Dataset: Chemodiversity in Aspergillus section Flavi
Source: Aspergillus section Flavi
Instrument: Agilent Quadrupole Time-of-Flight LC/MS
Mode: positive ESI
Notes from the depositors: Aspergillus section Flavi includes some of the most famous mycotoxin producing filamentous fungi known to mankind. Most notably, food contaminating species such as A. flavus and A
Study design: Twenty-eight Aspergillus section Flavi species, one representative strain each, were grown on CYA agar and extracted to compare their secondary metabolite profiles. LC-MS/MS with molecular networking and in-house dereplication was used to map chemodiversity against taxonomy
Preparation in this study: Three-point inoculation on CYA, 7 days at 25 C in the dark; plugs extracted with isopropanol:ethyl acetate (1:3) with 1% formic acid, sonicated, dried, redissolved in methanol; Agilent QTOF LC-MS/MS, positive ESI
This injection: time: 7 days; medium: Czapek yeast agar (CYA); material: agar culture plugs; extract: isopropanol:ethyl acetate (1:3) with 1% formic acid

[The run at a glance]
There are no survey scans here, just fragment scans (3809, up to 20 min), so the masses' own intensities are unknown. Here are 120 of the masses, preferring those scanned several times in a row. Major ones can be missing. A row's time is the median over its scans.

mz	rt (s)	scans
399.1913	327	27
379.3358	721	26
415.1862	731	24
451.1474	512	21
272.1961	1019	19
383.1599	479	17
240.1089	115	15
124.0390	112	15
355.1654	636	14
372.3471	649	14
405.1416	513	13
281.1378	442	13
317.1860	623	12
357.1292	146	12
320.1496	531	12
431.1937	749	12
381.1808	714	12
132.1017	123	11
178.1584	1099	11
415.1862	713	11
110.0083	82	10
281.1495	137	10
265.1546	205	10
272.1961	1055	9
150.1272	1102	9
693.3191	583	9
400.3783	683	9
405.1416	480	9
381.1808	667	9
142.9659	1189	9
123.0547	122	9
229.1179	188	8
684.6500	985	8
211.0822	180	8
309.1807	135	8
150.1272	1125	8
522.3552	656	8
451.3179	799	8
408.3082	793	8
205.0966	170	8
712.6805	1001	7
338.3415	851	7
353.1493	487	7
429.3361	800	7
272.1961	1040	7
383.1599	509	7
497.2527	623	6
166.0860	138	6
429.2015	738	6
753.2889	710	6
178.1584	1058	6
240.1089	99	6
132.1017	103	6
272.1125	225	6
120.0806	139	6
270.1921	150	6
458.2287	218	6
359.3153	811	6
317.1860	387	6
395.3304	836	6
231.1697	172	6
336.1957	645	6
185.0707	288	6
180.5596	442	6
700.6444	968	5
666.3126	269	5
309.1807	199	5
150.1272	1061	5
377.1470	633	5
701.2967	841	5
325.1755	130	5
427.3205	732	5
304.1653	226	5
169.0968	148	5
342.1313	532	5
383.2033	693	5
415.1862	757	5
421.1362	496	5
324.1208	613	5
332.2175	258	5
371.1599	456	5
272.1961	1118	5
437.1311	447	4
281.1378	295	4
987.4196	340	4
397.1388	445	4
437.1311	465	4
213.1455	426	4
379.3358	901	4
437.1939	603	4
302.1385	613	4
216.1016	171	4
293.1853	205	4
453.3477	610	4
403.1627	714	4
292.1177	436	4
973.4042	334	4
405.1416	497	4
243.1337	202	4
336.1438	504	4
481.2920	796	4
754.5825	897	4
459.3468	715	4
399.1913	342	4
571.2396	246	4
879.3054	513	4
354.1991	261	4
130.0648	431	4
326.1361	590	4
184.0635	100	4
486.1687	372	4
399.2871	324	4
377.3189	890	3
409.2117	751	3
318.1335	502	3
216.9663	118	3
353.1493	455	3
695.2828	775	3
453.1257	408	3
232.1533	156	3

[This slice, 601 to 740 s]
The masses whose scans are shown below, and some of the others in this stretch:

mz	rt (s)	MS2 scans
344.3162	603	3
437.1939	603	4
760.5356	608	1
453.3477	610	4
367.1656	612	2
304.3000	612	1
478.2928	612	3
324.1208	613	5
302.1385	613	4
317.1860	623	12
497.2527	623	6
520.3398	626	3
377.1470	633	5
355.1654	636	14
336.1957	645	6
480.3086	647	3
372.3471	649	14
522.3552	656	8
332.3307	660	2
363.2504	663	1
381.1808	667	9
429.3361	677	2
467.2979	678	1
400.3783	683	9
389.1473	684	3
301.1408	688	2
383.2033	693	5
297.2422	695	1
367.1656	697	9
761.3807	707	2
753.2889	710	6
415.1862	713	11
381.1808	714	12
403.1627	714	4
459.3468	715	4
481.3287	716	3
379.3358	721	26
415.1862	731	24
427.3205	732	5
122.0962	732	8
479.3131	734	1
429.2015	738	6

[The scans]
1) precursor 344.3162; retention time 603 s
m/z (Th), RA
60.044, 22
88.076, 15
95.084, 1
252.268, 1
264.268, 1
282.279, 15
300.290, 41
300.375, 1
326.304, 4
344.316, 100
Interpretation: The ion is C20H42NO3+. (p = 0.98).
Candidates for C20H41NO3 [M+H]+, with the chance of each:
- 4-(hydroxymethyl)-2-methyl-6-tetradecyl-1,3-oxazinan-5-ol, CCCCCCCCCCCCCCC1OC(C)NC(CO)C1O, p=0.39
- something else, p=0.61
Peaks:
- 344.316: C20H42NO3+ (precursor)
- 326.304: C20H40NO2+ (loss of H2O)
- 300.290: C18H38NO2+ (loss of C2H4O)
- 282.279: C18H36NO+ (loss of C2H6O2)
- 88.076: C4H10NO+
- 60.044: C2H6NO+

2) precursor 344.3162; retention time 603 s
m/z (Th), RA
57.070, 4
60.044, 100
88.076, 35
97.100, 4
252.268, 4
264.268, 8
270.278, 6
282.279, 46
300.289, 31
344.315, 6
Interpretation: The ion is C20H42NO3+. (p = 0.98).
Candidates for C20H41NO3 [M+H]+, with the chance of each:
- 4-(hydroxymethyl)-2-methyl-6-tetradecyl-1,3-oxazinan-5-ol, CCCCCCCCCCCCCCC1OC(C)NC(CO)C1O, p=0.39
- something else, p=0.61
Peaks:
- 344.315: C20H42NO3+ (precursor)
- 300.289: C18H38NO2+ (loss of C2H4O)
- 282.279: C18H36NO+ (loss of C2H6O2)
- 270.278: C17H36NO+ (loss of C3H6O2)
- 264.268: C18H34N+
- 88.076: C4H10NO+
- 60.044: C2H6NO+

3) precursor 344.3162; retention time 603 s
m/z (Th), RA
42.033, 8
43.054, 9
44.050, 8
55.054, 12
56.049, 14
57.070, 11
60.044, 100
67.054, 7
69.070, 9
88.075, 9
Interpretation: C20H42NO3+; most likely C20H41NO3 as [M+H]+. No structure assigned. (p = 0.91).
Candidates for C20H41NO3 [M+H]+, with the chance of each:
- 4-(hydroxymethyl)-2-methyl-6-tetradecyl-1,3-oxazinan-5-ol, CCCCCCCCCCCCCCC1OC(C)NC(CO)C1O, p=0.18
- something else, p=0.82
Peaks:
- 88.075: C4H10NO+
- 69.070: C5H9+
- 67.054: C5H7+
- 60.044: C2H6NO+
- 57.070: C4H9+
- 56.049: C3H6N+
- 55.054: C4H7+
- 44.050: C2H6N+
- 43.054: C3H7+
- 42.033: C2H4N+

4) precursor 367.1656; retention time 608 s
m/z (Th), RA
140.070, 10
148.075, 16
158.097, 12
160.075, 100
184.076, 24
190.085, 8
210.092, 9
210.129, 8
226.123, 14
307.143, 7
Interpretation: C21H23N2O4+; most likely C21H22N2O4 as [M+H]+. No structure assigned. (p = 0.92).
Candidates for C21H22N2O4 [M+H]+, with the chance of each:
- Speradine a, CC(=O)C1=C(O)C2C3C4C(=O)N(C)c5cccc(c54)CC3C(C)(C)N2C1=O, p=0.42
- something else, p=0.58
Peaks:
- 307.143: C19H19N2O2+ (loss of C2H4O2)
- 226.123: C15H16NO+ (loss of C6H7NO3)
- 210.092: C14H12NO+ (loss of C7H11NO3)
- 190.085: C11H12NO2+ (loss of C10H11NO2)
- 184.076: C12H10NO+ (loss of C9H13NO3)
- 160.075: C10H10NO+
- 148.075: C9H10NO+
- 140.070: C7H10NO2+

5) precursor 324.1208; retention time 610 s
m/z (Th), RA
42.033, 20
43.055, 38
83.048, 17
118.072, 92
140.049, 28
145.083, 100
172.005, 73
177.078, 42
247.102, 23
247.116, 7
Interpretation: The ion is C17H19NNaO4+. Another ion of the same compound would help confirm this. Some main peaks are unassigned, so the spectrum may be mixed.

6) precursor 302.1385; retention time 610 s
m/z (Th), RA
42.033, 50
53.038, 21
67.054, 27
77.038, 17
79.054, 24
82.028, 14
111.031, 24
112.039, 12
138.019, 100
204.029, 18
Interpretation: C17H20NO4+; most likely C17H19NO4 as [M+H]+. No structure assigned. (p = 0.94).
Candidates for C17H19NO4 [M+H]+, with the chance of each:
- C=C1NC(=O)c2c1oc(C=CC=CCCCCC)c(O)c2=O (in silico), p=0.15
- something else, p=0.85
Peaks:
- 204.029: C10H6NO4+ (loss of C7H14)
- 138.019: C6H4NO3+ (loss of C11H16O)
- 112.039: C5H6NO2+ (loss of C12H14O2)
- 111.031: C5H5NO2+•
- 82.028: C4H4NO+
- 79.054: C6H7+
- 77.038: C6H5+
- 67.054: C5H7+
- 53.038: C4H5+
- 42.033: C2H4N+

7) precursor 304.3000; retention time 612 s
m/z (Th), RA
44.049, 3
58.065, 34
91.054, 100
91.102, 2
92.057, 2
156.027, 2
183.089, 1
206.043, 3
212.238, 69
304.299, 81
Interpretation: Benzododecinium, CCCCCCCCCCCC[N+](C)(C)Cc1ccccc1 or a close isomer (C21H38N, [M]+). (p = 0.96). Likely class: Benzene and substituted derivatives.
Peaks:
- 304.299: C21H38N+ (precursor)
- 212.238: C14H30N+ (loss of C7H8)
- 91.054: C7H7+
- 58.065: C3H8N+

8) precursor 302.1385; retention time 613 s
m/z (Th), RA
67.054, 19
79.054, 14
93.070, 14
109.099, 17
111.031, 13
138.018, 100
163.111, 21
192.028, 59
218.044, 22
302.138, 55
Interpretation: C17H20NO4+; most likely C17H19NO4 as [M+H]+. No structure assigned. (p = 0.94).
Candidates for C17H19NO4 [M+H]+, with the chance of each:
- C=C1NC(=O)c2c1oc(C=CC=CCCCCC)c(O)c2=O (in silico), p=0.16
- something else, p=0.84
Peaks:
- 302.138: C17H20NO4+ (precursor)
- 218.044: C11H8NO4+ (loss of C6H12)
- 192.028: C9H6NO4+ (loss of C8H14)
- 163.111: C11H15O+ (loss of C6H5NO3)
- 138.018: C6H4NO3+ (loss of C11H16O)
- 111.031: C5H5NO2+•
- 93.070: C7H9+
- 79.054: C6H7+
- 67.054: C5H7+

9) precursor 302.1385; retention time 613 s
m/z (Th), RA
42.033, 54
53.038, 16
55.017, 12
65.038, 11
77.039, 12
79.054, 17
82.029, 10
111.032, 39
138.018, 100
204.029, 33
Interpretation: C17H20NO4+; most likely C17H19NO4 as [M+H]+. No structure assigned. (p = 0.93).
Candidates for C17H19NO4 [M+H]+, with the chance of each:
- C=C1NC(=O)c2c1oc(C=CC=CCCCCC)c(O)c2=O (in silico), p=0.15
- something else, p=0.85
Peaks:
- 204.029: C10H6NO4+ (loss of C7H14)
- 138.018: C6H4NO3+ (loss of C11H16O)
- 111.032: C5H5NO2+•
- 82.029: C4H4NO+
- 79.054: C6H7+
- 77.039: C6H5+
- 65.038: C5H5+
- 55.017: C3H3O+
- 53.038: C4H5+
- 42.033: C2H4N+

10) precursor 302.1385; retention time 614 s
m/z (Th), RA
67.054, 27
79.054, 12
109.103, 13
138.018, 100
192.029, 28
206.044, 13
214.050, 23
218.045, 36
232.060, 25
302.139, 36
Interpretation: C17H20NO4+; most likely C17H19NO4 as [M+H]+. No structure assigned. (p = 0.94).
Candidates for C17H19NO4 [M+H]+, with the chance of each:
- C=C1NC(=O)c2c1oc(C=CC=CCCCCC)c(O)c2=O (in silico), p=0.16
- something else, p=0.84
Peaks:
- 302.139: C17H20NO4+ (precursor)
- 232.060: C12H10NO4+ (loss of C5H10)
- 218.045: C11H8NO4+ (loss of C6H12)
- 214.050: C12H8NO3+ (loss of C5H12O)
- 206.044: C10H8NO4+ (loss of C7H12)
- 192.029: C9H6NO4+ (loss of C8H14)
- 138.018: C6H4NO3+ (loss of C11H16O)
- 79.054: C6H7+
- 67.054: C5H7+

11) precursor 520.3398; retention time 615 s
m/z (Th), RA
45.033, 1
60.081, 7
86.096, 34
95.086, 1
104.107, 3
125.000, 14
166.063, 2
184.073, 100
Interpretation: LPC 18:2, C26H50NO7P, [M+H]+; lysophosphatidylcholine by its class-specific fragments. The chain is known only by its carbons and double bonds.
Peaks:
- 184.073: C5H15NO4P+
- 125.000: C2H6O4P+
- 86.096: C5H12N+
- 60.081: C3H10N+

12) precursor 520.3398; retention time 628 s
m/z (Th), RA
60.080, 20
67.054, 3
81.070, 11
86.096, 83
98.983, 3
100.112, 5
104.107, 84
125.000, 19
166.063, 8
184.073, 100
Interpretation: LPC 18:2, C26H50NO7P, [M+H]+; lysophosphatidylcholine by its class-specific fragments.
Peaks:
- 184.073: C5H15NO4P+
- 166.063: C5H13NO3P+
- 125.000: C2H6O4P+
- 104.107: C5H14NO+
- 100.112: C6H14N+
- 86.096: C5H12N+
- 81.070: C6H9+
- 60.080: C3H10N+

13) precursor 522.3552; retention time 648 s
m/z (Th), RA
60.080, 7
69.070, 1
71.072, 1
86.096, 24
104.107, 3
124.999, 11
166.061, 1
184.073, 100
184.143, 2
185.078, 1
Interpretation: lysophosphatidylcholine; LPC 18:1; C26H52NO7P; [M+H]+.
Peaks:
- 184.073: C5H15NO4P+
- 124.999: C2H6O4P+
- 86.096: C5H12N+
- 60.080: C3H10N+

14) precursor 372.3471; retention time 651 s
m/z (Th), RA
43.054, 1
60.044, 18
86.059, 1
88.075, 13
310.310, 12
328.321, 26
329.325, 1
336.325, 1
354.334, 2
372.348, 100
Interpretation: Best ion formula, uncertain: C22H46NO3+. (p = 0.75).
Peaks:
- 372.348: C22H46NO3+ (precursor)
- 354.334: C22H44NO2+ (loss of H2O)
- 328.321: C20H42NO2+ (loss of C2H4O)
- 310.310: C20H40NO+ (loss of C2H6O2)
- 88.075: C4H10NO+
- 60.044: C2H6NO+

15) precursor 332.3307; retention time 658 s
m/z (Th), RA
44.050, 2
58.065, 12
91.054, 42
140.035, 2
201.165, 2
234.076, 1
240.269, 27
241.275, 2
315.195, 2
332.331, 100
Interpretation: Benzyl-dimethyl-tetradecylammonium, CCCCCCCCCCCCCC[N+](C)(C)Cc1ccccc1 or a close isomer (C23H42N, [M]+). (p = 0.96). Likely class: Benzene and substituted derivatives.
Peaks:
- 332.331: C23H42N+ (precursor)
- 240.269: C16H34N+ (loss of C7H8)
- 91.054: C7H7+
- 58.065: C3H8N+
- 44.050: C2H6N+

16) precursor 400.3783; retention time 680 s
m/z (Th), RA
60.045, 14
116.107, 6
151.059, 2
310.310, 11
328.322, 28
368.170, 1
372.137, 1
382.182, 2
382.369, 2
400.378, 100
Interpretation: The ion is C24H50NO3+. This scan alone may not settle the call. (p = 0.91).
Peaks:
- 400.378: C24H50NO3+ (precursor)
- 382.369: C24H48NO2+ (loss of H2O)
- 328.322: C20H42NO2+ (loss of C4H8O)
- 310.310: C20H40NO+ (loss of C4H10O2)
- 116.107: C6H14NO+
- 60.045: C2H6NO+

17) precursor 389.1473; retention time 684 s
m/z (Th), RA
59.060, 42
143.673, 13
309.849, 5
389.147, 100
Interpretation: C21H22N2NaO4+; most likely C21H22N2O4 as [M+Na]+. No structure assigned. (p = 0.91). Likely class: Isoindoles and derivatives. Another ion of the same compound would help confirm this.
Peaks:
- 389.147: C21H22N2NaO4+ (precursor)
- 59.060: C2H7N2+

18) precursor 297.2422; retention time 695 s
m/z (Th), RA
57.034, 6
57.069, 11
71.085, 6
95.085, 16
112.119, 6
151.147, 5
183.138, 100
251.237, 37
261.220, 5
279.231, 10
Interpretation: The ion is C18H33O3+. (p = 0.99).
Peaks:
- 279.231: C18H31O2+ (loss of H2O)
- 261.220: C18H29O+ (loss of 2 H2O)
- 251.237: C17H31O+ (loss of CH2O2)
- 183.138: C11H19O2+ (loss of C7H14O)
- 151.147: C11H19+ (loss of C7H14O3)
- 95.085: C7H11+
- 71.085: C5H11+
- 57.069: C4H9+
- 57.034: C3H5O+

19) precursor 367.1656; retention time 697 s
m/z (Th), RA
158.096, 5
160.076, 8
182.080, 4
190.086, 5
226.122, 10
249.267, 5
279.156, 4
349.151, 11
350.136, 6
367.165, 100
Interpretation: C21H23N2O4+; most likely C21H22N2O4 as [M+H]+. No structure assigned. (p = 0.81).
Peaks:
- 367.165: C21H23N2O4+ (precursor)
- 350.136: C21H20NO4+ (loss of NH3)
- 226.122: C15H16NO+ (loss of C6H7NO3)
- 190.086: C11H12NO2+ (loss of C10H11NO2)
- 182.080: C9H12NO3+ (loss of C12H11NO)
- 160.076: C10H10NO+
- 158.096: C11H12N+

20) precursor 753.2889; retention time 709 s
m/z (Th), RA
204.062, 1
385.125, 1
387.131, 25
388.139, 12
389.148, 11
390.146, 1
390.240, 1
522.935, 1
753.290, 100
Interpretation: Precursor ion composition C24H54N2O22P+; no structure assigned.
Peaks:
- 753.290: C24H54N2O22P+ (precursor)
- 388.139: C20H22NO7+

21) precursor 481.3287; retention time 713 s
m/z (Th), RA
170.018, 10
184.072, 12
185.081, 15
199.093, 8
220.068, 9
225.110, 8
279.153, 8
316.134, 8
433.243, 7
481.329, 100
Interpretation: Unknown.

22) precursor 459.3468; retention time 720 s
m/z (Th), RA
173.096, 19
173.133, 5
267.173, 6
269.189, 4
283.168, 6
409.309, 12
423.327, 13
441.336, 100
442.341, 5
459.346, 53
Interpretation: The ion is C29H47O4+. (p = 0.99). Likely class: Steroids and steroid derivatives.
Peaks:
- 459.346: C29H47O4+ (precursor)
- 441.336: C29H45O3+ (loss of H2O)
- 423.327: C29H43O2+ (loss of 2 H2O)
- 409.309: C28H41O2+
- 269.189: C19H25O+ (loss of C10H22O3)
- 173.096: C12H13O+

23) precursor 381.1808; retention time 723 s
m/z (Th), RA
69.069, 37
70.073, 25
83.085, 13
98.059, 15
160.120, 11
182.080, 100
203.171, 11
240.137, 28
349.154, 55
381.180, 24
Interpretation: The ion is C22H25N2O4+. (p = 0.96).
Candidates for C22H24N2O4 [M+H]+, with the chance of each:
- CC=C1CN2CCC34C(=Nc5c(OC)cccc53)OC=C(C(=O)OC)C1CC24, p=0.12
- COC(=O)C1=COC(C)C2CN3CC=c4c([nH]c5cc(OC)ccc45)=C3CC12, p=0.03
- something else, p=0.85
Peaks:
- 381.180: C22H25N2O4+ (precursor)
- 349.154: C21H21N2O3+ (loss of CH4O)
- 240.137: C16H18NO+ (loss of C6H7NO3)
- 182.080: C9H12NO3+ (loss of C13H13NO)
- 98.059: C5H8NO+
- 83.085: C6H11+
- 69.069: C5H9+

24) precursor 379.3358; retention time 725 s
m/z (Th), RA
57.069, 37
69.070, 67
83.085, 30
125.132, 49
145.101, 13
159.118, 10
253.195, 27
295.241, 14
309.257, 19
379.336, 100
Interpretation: The ion is C28H43+. (p = 1.00). Likely class: Steroids and steroid derivatives.
Candidates, with the chance of each:
- Ergosterol, CC(C)C(C)C=CC(C)C1CCC2C3=CC=C4CC(O)CCC4(C)C3CCC21C as [M+H-H2O]+, p=0.26
- CC(C)C(C)C=CC(C)C1CCC2C3C(O)C=C4CC(O)CCC4(C)C3CCC12C as [M+H-2H2O]+, p=0.08
- CC1=C(C=CC2=CCCC3(C)C2CCC3C(C)C=CC(C)C(C)C)CC(O)CC1 as [M+H-H2O]+, p=0.04
- ergosta-7,22-diene-3beta,6beta-diol, CC(C)C(C)C=CC(C)C1CCC2C3=CC(O)C4CC(O)CCC4(C)C3CCC21C as [M+H-2H2O]+, p=0.03
- something else, p=0.59
Peaks:
- 379.336: C28H43+ (precursor)
- 309.257: C23H33+ (loss of C5H10)
- 295.241: C22H31+ (loss of C6H12)
- 253.195: C19H25+ (loss of C9H18)
- 145.101: C11H13+
- 125.132: C9H17+
- 83.085: C6H11+
- 69.070: C5H9+
- 57.069: C4H9+

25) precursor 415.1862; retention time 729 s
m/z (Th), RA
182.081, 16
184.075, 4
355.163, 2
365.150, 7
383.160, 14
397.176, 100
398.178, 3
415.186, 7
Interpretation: C22H27N2O6+; most likely C22H26N2O6 as [M+H]+. No structure assigned. (p = 0.99).
Peaks:
- 415.186: C22H27N2O6+ (precursor)
- 397.176: C22H25N2O5+ (loss of H2O)
- 383.160: C21H23N2O5+ (loss of CH4O)
- 365.150: C21H21N2O4+
- 184.075: C12H10NO+
- 182.081: C9H12NO3+

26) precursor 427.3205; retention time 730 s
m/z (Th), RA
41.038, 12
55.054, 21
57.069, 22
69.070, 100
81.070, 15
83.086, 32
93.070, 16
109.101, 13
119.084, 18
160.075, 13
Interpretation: Best ion formula, uncertain: C28H43O3+. (p = 0.80).
Peaks:
- 119.084: C9H11+
- 109.101: C8H13+
- 93.070: C7H9+
- 83.086: C6H11+
- 81.070: C6H9+
- 69.070: C5H9+
- 57.069: C4H9+
- 55.054: C4H7+
- 41.038: C3H5+

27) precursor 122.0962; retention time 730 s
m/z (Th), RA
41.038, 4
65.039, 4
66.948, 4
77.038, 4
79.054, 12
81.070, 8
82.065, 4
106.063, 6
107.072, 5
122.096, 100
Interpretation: The ion is C8H12N+. (p = 1.00). Likely class: Pyridines and derivatives.
Peaks:
- 122.096: C8H12N+ (precursor)
- 107.072: C7H9N+•
- 82.065: C5H8N+ (loss of C3H4)
- 81.070: C6H9+ (loss of C2H3N)
- 79.054: C6H7+ (loss of C2H5N)
- 77.038: C6H5+ (loss of C2H7N)
- 65.039: C5H5+ (loss of C3H7N)
- 41.038: C3H5+ (loss of C5H7N)

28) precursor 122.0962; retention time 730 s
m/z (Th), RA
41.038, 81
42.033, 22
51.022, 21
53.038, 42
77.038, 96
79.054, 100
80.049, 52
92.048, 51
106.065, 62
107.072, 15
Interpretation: C8H12N+; most likely C8H11N as [M+H]+. No structure assigned. (p = 0.98). Likely class: Pyridines and derivatives.
Candidates for C8H11N [M+H]+, with the chance of each:
- 2,4,6-Trimethylpyridine, Cc1cc(C)nc(C)c1, p=0.28
- 2,3,6-trimethylpyridine, Cc1ccc(C)c(C)n1, p=0.06
- 2,3,5-Trimethylpyridine, Cc1cnc(C)c(C)c1, p=0.04
- something else, p=0.62
Peaks:
- 107.072: C7H9N+•
- 106.065: C7H8N+ (loss of CH4)
- 92.048: C6H6N+ (loss of C2H6)
- 80.049: C5H6N+ (loss of C3H6)
- 79.054: C6H7+ (loss of C2H5N)
- 77.038: C6H5+ (loss of C2H7N)
- 53.038: C4H5+ (loss of C4H7N)
- 51.022: C4H3+ (loss of C4H9N)
- 42.033: C2H4N+ (loss of C6H8)
- 41.038: C3H5+ (loss of C5H7N)

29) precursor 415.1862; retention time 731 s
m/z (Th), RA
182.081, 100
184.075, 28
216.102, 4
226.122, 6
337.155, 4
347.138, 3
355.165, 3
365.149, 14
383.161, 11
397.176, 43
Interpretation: C22H27N2O6+; most likely C22H26N2O6 as [M+H]+. No structure assigned. (p = 0.99).
Peaks:
- 397.176: C22H25N2O5+ (loss of H2O)
- 383.161: C21H23N2O5+ (loss of CH4O)
- 365.149: C21H21N2O4+
- 226.122: C15H16NO+ (loss of C7H11NO5)
- 216.102: C13H14NO2+ (loss of C9H13NO4)
- 184.075: C12H10NO+
- 182.081: C9H12NO3+

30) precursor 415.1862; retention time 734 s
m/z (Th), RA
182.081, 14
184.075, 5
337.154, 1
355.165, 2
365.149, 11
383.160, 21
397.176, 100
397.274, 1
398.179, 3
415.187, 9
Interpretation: C22H27N2O6+; most likely C22H26N2O6 as [M+H]+. No structure assigned. (p = 0.99).
Peaks:
- 415.187: C22H27N2O6+ (precursor)
- 397.176: C22H25N2O5+ (loss of H2O)
- 383.160: C21H23N2O5+ (loss of CH4O)
- 365.149: C21H21N2O4+
- 184.075: C12H10NO+
- 182.081: C9H12NO3+

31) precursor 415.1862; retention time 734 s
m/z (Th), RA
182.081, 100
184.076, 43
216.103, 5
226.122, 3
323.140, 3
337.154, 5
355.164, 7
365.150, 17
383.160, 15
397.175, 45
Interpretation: Formula only (level 4): C22H26N2O6, [M+H]+.
Peaks:
- 397.175: C22H25N2O5+ (loss of H2O)
- 383.160: C21H23N2O5+ (loss of CH4O)
- 365.150: C21H21N2O4+
- 355.164: C20H23N2O4+ (loss of C2H4O2)
- 337.154: C20H21N2O3+ (loss of C2H6O3)
- 184.076: C12H10NO+
- 182.081: C9H12NO3+

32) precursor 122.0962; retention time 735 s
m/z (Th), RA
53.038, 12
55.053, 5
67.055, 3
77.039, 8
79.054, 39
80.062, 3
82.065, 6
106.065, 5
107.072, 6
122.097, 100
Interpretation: C8H12N+; most likely C8H11N as [M+H]+. No structure assigned. (p = 0.74).
Candidates for C8H11N [M+H]+, with the chance of each:
- 2,4,6-Trimethylpyridine, Cc1cc(C)nc(C)c1, p=0.12
- 2,3,6-trimethylpyridine, Cc1ccc(C)c(C)n1, p=0.03
- something else, p=0.85
Peaks:
- 122.097: C8H12N+ (precursor)
- 107.072: C7H9N+•
- 106.065: C7H8N+ (loss of CH4)
- 82.065: C5H8N+ (loss of C3H4)
- 79.054: C6H7+ (loss of C2H5N)
- 77.039: C6H5+ (loss of C2H7N)
- 67.055: C5H7+ (loss of C3H5N)
- 55.053: C4H7+ (loss of C4H5N)
- 53.038: C4H5+ (loss of C4H7N)

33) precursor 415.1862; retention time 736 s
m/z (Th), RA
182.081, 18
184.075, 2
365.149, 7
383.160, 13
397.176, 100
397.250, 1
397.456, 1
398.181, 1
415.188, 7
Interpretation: C22H27N2O6+; most likely C22H26N2O6 as [M+H]+. No structure assigned. (p = 0.99).
Peaks:
- 415.188: C22H27N2O6+ (precursor)
- 397.176: C22H25N2O5+ (loss of H2O)
- 383.160: C21H23N2O5+ (loss of CH4O)
- 365.149: C21H21N2O4+
- 182.081: C9H12NO3+

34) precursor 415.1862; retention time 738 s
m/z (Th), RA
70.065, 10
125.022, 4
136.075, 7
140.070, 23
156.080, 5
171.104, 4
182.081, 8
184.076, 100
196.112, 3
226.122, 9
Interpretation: Ranked ion formulas (unconfirmed): C22H27N2O6+, score 0.54. Top candidate: [M+H]+ of C22H26N2O6. Assuming C22H27N2O6+: assigned product ions: 226.122 C15H16NO+, 184.076 C12H10NO+, 182.081 C9H12NO3+, 156.080 C11H10N+, 140.070 C7H10NO2+, 136.075 C8H10NO+, 70.065 C4H8N+.

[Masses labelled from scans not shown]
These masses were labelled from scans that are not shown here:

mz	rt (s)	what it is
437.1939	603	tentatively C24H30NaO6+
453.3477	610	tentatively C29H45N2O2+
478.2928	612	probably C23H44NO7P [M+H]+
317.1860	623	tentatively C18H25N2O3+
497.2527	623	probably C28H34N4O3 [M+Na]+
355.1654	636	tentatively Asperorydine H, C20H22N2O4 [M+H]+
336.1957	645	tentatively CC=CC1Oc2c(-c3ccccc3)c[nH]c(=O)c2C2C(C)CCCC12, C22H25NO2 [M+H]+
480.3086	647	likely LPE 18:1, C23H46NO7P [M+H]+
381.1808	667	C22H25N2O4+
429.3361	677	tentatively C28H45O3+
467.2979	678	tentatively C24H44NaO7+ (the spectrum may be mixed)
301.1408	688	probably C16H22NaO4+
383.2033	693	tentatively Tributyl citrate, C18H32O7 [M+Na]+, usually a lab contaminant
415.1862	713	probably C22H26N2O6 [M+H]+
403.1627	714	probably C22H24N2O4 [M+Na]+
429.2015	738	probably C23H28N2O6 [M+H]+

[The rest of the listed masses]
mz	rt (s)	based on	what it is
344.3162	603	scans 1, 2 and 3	probably C20H41NO3 [M+H]+
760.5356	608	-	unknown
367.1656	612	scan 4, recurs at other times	probably C21H22N2O4 [M+H]+ (perhaps background, or a peak's tail)
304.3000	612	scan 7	Benzododecinium or an isomer, C21H38N [M]+, usually a lab contaminant
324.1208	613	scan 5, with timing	probably [M+Na]+ of the molecule that gives 302.1385 (C17H19NO4)
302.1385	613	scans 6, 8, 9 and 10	probably C17H19NO4 [M+H]+
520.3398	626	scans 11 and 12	LPC 18:2, C26H50NO7P [M+H]+
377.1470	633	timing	probably [M+Na]+ of the molecule that gives 355.1654 (tentatively Asperorydine H)
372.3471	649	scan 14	tentatively C22H46NO3+
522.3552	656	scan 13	LPC 18:1, C26H52NO7P [M+H]+
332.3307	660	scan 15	Benzyl-dimethyl-tetradecylammonium or an isomer, C23H42N [M]+, usually a lab contaminant
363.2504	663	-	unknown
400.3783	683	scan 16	probably C24H50NO3+
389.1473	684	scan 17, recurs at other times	probably C21H22N2O4 [M+Na]+ (perhaps background, or a peak's tail)
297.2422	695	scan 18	C18H33O3+
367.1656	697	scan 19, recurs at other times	probably C21H22N2O4 [M+H]+ (perhaps background, or a peak's tail)
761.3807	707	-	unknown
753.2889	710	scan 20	C24H54N2O22P+
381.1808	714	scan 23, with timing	probably [M+H]+ of the molecule that gives 403.1627 (C22H24N2O4)
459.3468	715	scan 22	C29H47O4+
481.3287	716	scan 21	unknown
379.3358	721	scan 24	C28H43+
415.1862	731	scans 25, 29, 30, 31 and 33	probably C22H26N2O6 [M+H]+
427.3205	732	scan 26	tentatively C28H43O3+
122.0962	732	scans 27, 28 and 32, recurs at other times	probably C8H11N [M+H]+ (perhaps background, or a peak's tail)
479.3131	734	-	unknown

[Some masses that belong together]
- At 613 s, 2 masses probably come from one molecule, C17H19NO4: 302.1385 [M+H]+ and 324.1208 [M+Na]+.
- At 636 s, 2 masses probably come from one molecule, tentatively Asperorydine H (C20H22N2O4): 355.1654 [M+H]+ and 377.1470 [M+Na]+.
- At 714 s, 2 masses probably come from one molecule, C22H24N2O4: 403.1627 [M+Na]+ and 381.1808 [M+H]+.